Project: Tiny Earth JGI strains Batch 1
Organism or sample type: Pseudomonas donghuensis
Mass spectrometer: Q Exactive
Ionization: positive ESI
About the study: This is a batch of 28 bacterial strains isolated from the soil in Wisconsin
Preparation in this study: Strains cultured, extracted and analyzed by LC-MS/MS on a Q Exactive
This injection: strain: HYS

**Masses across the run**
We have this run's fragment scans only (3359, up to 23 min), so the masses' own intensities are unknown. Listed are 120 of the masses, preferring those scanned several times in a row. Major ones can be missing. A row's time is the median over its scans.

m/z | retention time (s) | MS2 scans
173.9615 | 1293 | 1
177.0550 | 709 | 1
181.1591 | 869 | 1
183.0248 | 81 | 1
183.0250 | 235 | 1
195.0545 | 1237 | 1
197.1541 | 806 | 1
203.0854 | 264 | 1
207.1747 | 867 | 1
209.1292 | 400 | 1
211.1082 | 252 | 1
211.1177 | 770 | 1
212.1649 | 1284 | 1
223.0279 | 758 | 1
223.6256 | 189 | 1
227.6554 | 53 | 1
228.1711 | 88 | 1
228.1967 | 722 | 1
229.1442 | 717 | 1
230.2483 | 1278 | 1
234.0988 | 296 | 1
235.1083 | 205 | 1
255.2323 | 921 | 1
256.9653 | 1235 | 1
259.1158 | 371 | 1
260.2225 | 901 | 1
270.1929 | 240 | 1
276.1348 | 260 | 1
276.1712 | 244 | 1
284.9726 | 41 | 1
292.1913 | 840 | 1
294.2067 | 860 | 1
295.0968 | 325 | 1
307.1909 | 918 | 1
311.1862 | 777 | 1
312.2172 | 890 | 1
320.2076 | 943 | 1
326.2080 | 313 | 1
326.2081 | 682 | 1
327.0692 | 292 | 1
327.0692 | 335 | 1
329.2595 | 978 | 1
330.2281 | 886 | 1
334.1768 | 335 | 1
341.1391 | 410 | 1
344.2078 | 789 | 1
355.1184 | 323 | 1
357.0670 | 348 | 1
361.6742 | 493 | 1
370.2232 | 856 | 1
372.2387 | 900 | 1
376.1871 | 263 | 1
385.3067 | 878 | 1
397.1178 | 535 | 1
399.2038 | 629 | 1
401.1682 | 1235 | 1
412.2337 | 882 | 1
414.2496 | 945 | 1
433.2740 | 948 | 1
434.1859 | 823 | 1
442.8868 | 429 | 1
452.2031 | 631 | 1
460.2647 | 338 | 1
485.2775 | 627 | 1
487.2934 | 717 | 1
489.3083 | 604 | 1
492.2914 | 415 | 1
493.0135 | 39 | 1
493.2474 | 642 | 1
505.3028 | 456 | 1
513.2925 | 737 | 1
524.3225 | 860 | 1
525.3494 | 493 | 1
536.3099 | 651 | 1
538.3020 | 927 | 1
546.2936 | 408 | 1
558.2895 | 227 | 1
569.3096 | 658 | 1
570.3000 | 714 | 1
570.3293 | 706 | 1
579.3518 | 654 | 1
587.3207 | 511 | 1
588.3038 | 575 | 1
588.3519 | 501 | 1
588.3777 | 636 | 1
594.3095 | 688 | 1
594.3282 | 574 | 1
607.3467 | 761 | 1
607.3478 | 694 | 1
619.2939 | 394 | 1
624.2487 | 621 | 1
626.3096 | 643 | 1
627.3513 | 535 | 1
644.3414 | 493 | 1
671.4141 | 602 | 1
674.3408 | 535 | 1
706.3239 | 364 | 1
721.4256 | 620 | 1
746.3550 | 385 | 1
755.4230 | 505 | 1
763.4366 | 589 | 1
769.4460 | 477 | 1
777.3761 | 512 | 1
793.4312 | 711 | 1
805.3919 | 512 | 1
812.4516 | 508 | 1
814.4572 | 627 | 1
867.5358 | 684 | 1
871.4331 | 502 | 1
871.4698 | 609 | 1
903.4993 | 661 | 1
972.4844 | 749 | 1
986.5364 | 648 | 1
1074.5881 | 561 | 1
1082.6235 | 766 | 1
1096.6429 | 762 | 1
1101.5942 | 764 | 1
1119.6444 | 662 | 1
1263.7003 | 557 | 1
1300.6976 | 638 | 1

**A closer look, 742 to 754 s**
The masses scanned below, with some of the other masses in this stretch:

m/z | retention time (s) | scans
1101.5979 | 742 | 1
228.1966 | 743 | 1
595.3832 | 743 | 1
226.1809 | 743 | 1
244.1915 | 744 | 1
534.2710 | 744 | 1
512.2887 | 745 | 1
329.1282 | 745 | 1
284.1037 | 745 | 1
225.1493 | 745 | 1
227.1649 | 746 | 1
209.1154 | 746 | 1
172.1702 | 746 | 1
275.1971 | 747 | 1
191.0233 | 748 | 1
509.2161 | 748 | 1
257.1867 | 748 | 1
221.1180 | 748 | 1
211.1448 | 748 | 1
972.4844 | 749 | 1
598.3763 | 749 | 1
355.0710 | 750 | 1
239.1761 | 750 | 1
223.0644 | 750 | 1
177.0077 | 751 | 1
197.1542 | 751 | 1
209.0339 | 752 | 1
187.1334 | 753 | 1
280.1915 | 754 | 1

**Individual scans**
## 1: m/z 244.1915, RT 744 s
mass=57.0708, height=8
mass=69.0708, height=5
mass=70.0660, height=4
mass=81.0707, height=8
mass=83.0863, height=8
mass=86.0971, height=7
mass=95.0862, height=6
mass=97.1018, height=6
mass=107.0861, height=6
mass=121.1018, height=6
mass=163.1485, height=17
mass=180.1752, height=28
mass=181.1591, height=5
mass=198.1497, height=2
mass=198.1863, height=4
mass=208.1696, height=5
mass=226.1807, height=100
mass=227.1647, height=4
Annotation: C13H26NO3+; most likely C13H25NO3 as [M+H]+. No structure assigned. Likely class: Fatty Acyls.
Candidates for C13H25NO3 [M+H]+, with the chance of each: 13-amino-13-oxotridecanoic acid, NC(=O)CCCCCCCCCCCC(=O)O (in silico): 21% | something else: 79%
Peaks: 57.0708: C4H9+ | 69.0708: C5H9+ | 70.0660: C4H8N+ | 81.0707: C6H9+ | 83.0863: C6H11+ | 86.0971: C5H12N+ | 95.0862: C7H11+ | 97.1018: C7H13+ | 107.0861: C8H11+ | 121.1018: C9H13+ | 163.1485: C12H19+ | 180.1752: C12H22N+ (loss of CH2O2 + H2O) | 181.1591: C12H21O+ (loss of CH5NO2) | 198.1863: C12H24NO+ (loss of CH2O2) | 208.1696: C13H22NO+ (loss of 2 H2O) | 226.1807: C13H24NO2+ (loss of H2O) | 227.1647: C13H23O3+ (loss of NH3)

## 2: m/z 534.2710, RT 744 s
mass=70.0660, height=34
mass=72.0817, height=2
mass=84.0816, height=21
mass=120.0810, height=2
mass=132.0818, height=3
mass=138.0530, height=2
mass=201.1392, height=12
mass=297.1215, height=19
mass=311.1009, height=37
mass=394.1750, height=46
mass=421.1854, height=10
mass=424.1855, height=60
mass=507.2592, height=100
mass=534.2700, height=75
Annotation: C27H37N5NaO5+; most likely C27H37N5O5 as [M+Na]+. No structure assigned. This ion alone may not settle the call.
Peaks: 70.0660: C4H8N+ | 84.0816: C5H10N+ | 201.1392: C13H17N2+ | 297.1215: C15H18N2NaO3+ | 311.1009: C15H16N2NaO4+ | 394.1750: C20H25N3NaO4+ | 421.1854: C21H26N4NaO4+ | 424.1855: C21H27N3NaO5+ | 507.2592: C26H36N4NaO5+ (loss of HCN) | 534.2700: C27H37N5NaO5+ precursor

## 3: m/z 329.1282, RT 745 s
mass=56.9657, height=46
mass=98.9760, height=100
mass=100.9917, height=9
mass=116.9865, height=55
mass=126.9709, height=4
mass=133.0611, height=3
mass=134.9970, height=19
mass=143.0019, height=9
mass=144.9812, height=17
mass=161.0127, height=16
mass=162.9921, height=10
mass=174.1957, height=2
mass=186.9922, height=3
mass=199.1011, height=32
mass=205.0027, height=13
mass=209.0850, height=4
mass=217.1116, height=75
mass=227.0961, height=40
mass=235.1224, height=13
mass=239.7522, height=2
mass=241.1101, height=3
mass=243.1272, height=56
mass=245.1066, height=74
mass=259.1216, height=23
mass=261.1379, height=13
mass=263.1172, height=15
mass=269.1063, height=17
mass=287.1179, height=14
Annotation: Likely calcium adduct ion: CaC14H25O6+.

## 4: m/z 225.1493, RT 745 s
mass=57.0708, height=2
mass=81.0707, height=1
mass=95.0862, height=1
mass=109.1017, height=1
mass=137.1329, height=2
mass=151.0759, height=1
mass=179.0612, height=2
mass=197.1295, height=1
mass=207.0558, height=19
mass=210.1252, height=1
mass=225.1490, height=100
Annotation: Ion formula probably C13H21O3+. This ion alone may not settle the call.

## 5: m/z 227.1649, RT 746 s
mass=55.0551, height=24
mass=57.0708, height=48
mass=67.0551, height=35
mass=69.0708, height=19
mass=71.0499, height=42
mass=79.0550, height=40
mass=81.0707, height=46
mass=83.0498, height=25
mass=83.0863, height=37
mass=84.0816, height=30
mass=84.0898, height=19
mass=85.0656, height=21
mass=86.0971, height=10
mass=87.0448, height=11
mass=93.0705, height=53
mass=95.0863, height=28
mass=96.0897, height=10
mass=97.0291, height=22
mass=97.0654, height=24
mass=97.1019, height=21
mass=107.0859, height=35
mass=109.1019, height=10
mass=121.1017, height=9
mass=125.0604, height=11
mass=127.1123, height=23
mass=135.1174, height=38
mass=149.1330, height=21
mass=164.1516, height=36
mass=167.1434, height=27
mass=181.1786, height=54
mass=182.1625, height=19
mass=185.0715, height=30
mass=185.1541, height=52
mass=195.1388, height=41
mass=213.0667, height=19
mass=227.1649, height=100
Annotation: Appears at about the same time as scan 1, and the two masses fit one molecule, C13H25NO3, as [M+H]+ there and [M+H-NH3]+ here. From this scan alone: Precursor loses CH4O to 195.1388, C2H2O to 185.1541, C2H4O2 to 167.1434. By mass alone: 167.1434 C11H19O+, 149.1330 C11H17+, 135.1174 C10H15+, 127.1123 C8H15O+, 125.0604 C7H9O2+, 121.1017 C9H13+, 109.1019 C8H13+, 107.0859 C8H11+, 97.1019 C7H13+, 97.0654 C6H9O+, 97.0291 C5H5O2+, 95.0863 C7H11+, 93.0705 C7H9+, 87.0448 C4H7O2+, 83.0498 C5H7O+. No confident formula. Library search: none.

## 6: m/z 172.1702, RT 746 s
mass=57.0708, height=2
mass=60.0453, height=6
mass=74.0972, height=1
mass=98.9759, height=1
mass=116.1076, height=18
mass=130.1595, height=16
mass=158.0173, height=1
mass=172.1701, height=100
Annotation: [M+H]+ of C10H21NO, probably N,N-Dibutylacetamide, CCCCN(CCCC)C(C)=O.
Candidates for C10H21NO [M+H]+, with the chance of each: N,N-Dibutylacetamide, CCCCN(CCCC)C(C)=O: 71% | something else: 29%
Peaks: 57.0708: C4H9+ | 60.0453: C2H6NO+ | 74.0972: C4H12N+ (loss of C6H10O) | 116.1076: C6H14NO+ (loss of C4H8) | 130.1595: C8H20N+ (loss of C2H2O) | 172.1701: C10H22NO+ precursor

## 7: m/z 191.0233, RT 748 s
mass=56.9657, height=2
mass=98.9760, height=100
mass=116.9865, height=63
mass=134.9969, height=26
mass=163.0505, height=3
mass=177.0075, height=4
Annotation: Likely calcium adduct ion: CaC5H11O5+.

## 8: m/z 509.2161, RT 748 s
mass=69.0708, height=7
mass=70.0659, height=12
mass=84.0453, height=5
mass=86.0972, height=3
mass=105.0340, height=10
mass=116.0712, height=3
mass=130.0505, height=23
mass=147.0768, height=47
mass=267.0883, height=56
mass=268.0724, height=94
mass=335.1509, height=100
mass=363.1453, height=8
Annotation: Ion formula probably C25H29N6O6+.
Candidates for C25H28N6O6 [M+H]+, with the chance of each: CCC(C)C(NC(=O)c1cccc2nc3c(C(N)=O)cccc3nc12)C(=O)NC(CCC(N)=O)C(=O)O (in silico): 20% | something else: 80%
Peaks: 69.0708: C5H9+ | 70.0659: C4H8N+ | 84.0453: C4H6NO+ | 105.0340: C7H5O+ | 130.0505: C5H8NO3+ | 147.0768: C5H11N2O3+ | 268.0724: C14H10N3O3+

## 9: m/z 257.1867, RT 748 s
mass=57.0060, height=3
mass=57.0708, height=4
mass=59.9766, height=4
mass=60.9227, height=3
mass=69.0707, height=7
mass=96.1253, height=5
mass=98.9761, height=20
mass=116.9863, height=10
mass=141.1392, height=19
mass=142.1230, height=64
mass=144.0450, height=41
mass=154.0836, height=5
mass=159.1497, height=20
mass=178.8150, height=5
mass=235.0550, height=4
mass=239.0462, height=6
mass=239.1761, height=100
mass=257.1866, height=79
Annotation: C13H25N2O3+; most likely C13H24N2O3 as [M+H]+. No structure assigned.
Peaks: 57.0708: C4H9+ | 69.0707: C5H9+ | 141.1392: C8H17N2+ | 142.1230: C8H16NO+ | 159.1497: C8H19N2O+ (loss of C5H6O2) | 239.1761: C13H23N2O2+ (loss of H2O) | 257.1866: C13H25N2O3+ precursor

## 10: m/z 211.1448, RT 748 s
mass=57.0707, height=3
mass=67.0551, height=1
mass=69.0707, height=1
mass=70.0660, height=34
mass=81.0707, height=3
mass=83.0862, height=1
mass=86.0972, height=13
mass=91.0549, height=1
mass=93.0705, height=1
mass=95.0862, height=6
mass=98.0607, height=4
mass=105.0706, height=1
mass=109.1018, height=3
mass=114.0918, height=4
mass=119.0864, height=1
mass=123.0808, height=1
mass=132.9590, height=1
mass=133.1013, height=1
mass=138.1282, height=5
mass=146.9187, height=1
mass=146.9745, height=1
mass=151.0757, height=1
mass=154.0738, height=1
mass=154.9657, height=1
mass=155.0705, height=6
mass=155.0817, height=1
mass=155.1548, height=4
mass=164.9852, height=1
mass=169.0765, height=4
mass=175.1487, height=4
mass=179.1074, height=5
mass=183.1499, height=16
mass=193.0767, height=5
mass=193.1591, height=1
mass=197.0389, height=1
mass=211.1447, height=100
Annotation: Likely Cyclo(proline-leucine), CC(C)CC1NC(=O)C2CCCN2C1=O or a close isomer (C11H18N2O2, [M+H]+). Likely class: Carboxylic acids and derivatives.
Peaks: 57.0707: C4H9+ | 70.0660: C4H8N+ | 81.0707: C6H9+ | 86.0972: C5H12N+ | 91.0549: C7H7+ | 95.0862: C7H11+ | 98.0607: C5H8NO+ | 109.1018: C8H13+ | 114.0918: C6H12NO+ (loss of C5H7NO) | 138.1282: C9H16N+ (loss of C2H3NO2) | 155.1548: C9H19N2+ (loss of C2O2) | 183.1499: C10H19N2O+ (loss of CO) | 211.1447: C11H19N2O2+ precursor

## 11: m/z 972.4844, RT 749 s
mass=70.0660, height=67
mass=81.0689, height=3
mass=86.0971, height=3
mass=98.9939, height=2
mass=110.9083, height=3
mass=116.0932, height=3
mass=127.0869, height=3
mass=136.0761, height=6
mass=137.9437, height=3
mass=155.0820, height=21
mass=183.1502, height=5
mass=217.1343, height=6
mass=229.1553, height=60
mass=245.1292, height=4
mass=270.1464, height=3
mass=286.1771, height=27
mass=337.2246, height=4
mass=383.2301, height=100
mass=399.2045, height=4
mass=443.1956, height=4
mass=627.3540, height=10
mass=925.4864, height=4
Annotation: By mass alone: 155.0820 C7H11N2O2+, 136.0761 C8H10NO+. No confident formula. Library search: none.

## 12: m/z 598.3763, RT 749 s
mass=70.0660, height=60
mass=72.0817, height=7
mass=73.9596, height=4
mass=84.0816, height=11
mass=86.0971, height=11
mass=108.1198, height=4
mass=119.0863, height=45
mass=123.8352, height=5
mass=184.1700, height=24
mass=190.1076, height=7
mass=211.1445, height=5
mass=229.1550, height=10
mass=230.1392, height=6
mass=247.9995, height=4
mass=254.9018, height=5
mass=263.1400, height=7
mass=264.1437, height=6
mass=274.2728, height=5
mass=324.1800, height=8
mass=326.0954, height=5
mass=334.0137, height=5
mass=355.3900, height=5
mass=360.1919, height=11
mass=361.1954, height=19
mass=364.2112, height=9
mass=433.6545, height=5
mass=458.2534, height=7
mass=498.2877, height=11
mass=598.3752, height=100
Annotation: By mass alone: 119.0863 C9H11+, 86.0971 C5H12N+. Commonly read as 86.0971 (leucine or isoleucine immonium), though other structures fit. No confident formula. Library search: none.

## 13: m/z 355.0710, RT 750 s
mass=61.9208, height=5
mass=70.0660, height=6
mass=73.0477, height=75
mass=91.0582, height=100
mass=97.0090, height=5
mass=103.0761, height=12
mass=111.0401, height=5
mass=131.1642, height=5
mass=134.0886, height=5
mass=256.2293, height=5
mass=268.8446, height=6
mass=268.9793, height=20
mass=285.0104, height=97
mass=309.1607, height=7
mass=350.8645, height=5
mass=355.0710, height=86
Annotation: Reads as siloxane background ion.

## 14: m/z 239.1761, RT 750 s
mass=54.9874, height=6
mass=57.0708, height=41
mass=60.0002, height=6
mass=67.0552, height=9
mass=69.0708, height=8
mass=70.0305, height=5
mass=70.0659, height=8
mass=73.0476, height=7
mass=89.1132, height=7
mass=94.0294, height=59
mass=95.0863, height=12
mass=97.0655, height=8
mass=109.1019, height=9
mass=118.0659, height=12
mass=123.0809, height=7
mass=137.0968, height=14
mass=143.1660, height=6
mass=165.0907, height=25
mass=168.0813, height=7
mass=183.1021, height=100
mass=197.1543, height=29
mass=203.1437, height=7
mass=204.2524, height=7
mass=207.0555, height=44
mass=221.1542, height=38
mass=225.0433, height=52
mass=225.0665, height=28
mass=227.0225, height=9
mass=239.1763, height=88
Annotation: Ion formula probably C13H23N2O2+. This ion alone may not settle the call.

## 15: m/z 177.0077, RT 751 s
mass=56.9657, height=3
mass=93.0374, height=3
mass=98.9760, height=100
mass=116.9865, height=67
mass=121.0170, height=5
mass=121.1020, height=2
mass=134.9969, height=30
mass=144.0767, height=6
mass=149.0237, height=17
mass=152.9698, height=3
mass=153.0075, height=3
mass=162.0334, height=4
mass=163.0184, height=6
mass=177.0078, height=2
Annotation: Likely calcium adduct ion: CaC4H9O5+.

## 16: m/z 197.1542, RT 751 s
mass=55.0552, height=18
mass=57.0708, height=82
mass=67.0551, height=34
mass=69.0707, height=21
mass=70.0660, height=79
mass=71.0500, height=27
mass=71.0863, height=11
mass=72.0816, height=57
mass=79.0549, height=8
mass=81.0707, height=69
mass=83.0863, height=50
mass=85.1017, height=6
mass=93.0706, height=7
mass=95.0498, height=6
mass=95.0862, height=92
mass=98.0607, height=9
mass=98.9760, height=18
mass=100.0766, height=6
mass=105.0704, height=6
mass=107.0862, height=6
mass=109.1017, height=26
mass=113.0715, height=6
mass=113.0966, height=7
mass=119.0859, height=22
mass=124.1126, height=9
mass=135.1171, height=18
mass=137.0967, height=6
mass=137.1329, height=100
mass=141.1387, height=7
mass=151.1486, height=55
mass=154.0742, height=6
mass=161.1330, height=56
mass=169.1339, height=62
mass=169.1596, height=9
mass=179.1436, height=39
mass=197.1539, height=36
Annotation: Precursor loses H2O to 179.1436, 2 H2O to 161.1330, CH2O2 to 151.1486, C2H4O2 to 137.1329. By mass alone: 169.1596 C11H21O+, 169.1339 C9H17N2O+, 151.1486 C11H19+, 141.1387 C8H17N2+, 137.1329 C10H17+, 137.0967 C9H13O+, 135.1171 C10H15+, 124.1126 C8H14N+, 113.0966 C7H13O+, 109.1017 C8H13+, 107.0862 C8H11+, 95.0862 C7H11+, 95.0498 C6H7O+, 93.0706 C7H9+, 85.1017 C6H13+, 83.0863 C6H11+, 79.0549 C6H7+. No confident formula. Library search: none.

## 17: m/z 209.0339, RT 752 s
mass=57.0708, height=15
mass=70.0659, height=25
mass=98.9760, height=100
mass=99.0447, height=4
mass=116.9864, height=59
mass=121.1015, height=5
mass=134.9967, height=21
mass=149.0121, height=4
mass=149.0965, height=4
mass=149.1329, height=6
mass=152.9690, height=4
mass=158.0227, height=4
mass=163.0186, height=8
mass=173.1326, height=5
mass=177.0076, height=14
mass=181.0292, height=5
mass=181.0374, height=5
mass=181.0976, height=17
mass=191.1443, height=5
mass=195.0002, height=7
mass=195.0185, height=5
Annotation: Likely calcium adduct ion: CaC5H13O6+.

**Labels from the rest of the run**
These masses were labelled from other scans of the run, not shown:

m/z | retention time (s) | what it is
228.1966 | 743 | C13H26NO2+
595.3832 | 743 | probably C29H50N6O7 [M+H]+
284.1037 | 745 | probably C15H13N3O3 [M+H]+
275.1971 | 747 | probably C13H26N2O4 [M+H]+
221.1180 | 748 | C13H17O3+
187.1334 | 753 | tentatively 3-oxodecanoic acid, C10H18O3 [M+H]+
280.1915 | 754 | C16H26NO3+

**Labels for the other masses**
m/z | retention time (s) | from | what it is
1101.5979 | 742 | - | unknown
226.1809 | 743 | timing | probably [M+H-H2O]+ of the molecule that gives 244.1915 (C13H25NO3)
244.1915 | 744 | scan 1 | probably C13H25NO3 [M+H]+
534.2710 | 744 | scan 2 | probably C27H37N5O5 [M+Na]+
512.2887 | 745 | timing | probably [M+H]+ of the molecule that gives 534.2710 (C27H37N5O5)
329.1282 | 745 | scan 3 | probably a calcium adduct ion
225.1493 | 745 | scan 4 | tentatively C13H21O3+
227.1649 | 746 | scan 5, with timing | probably [M+H-NH3]+ of the molecule that gives 244.1915 (C13H25NO3)
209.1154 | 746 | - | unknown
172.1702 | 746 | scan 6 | likely N,N-Dibutylacetamide, C10H21NO [M+H]+, usually a lab contaminant
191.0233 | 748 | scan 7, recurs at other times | probably a calcium adduct ion (perhaps background, or a peak's tail)
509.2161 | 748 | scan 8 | tentatively C25H29N6O6+
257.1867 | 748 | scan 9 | probably C13H24N2O3 [M+H]+
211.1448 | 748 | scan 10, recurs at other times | likely Cyclo(proline-leucine) or an isomer, C11H18N2O2 [M+H]+ (perhaps background, or a peak's tail)
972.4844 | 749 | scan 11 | unknown
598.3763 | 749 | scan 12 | unknown
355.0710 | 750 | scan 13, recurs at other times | probably a siloxane background ion (perhaps background, or a peak's tail)
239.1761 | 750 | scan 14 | tentatively C13H23N2O2+
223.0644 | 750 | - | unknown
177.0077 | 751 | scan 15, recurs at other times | probably a calcium adduct ion (perhaps background, or a peak's tail)
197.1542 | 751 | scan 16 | unknown
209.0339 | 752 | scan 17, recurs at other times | probably a calcium adduct ion (perhaps background, or a peak's tail)

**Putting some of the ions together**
- At 744 s, 3 masses probably come from one molecule, C13H25NO3: 244.1915 [M+H]+, 226.1809 [M+H-H2O]+ and 227.1649 [M+H-NH3]+.
- At 744 s, 2 masses probably come from one molecule, C27H37N5O5: 534.2710 [M+Na]+ and 512.2887 [M+H]+.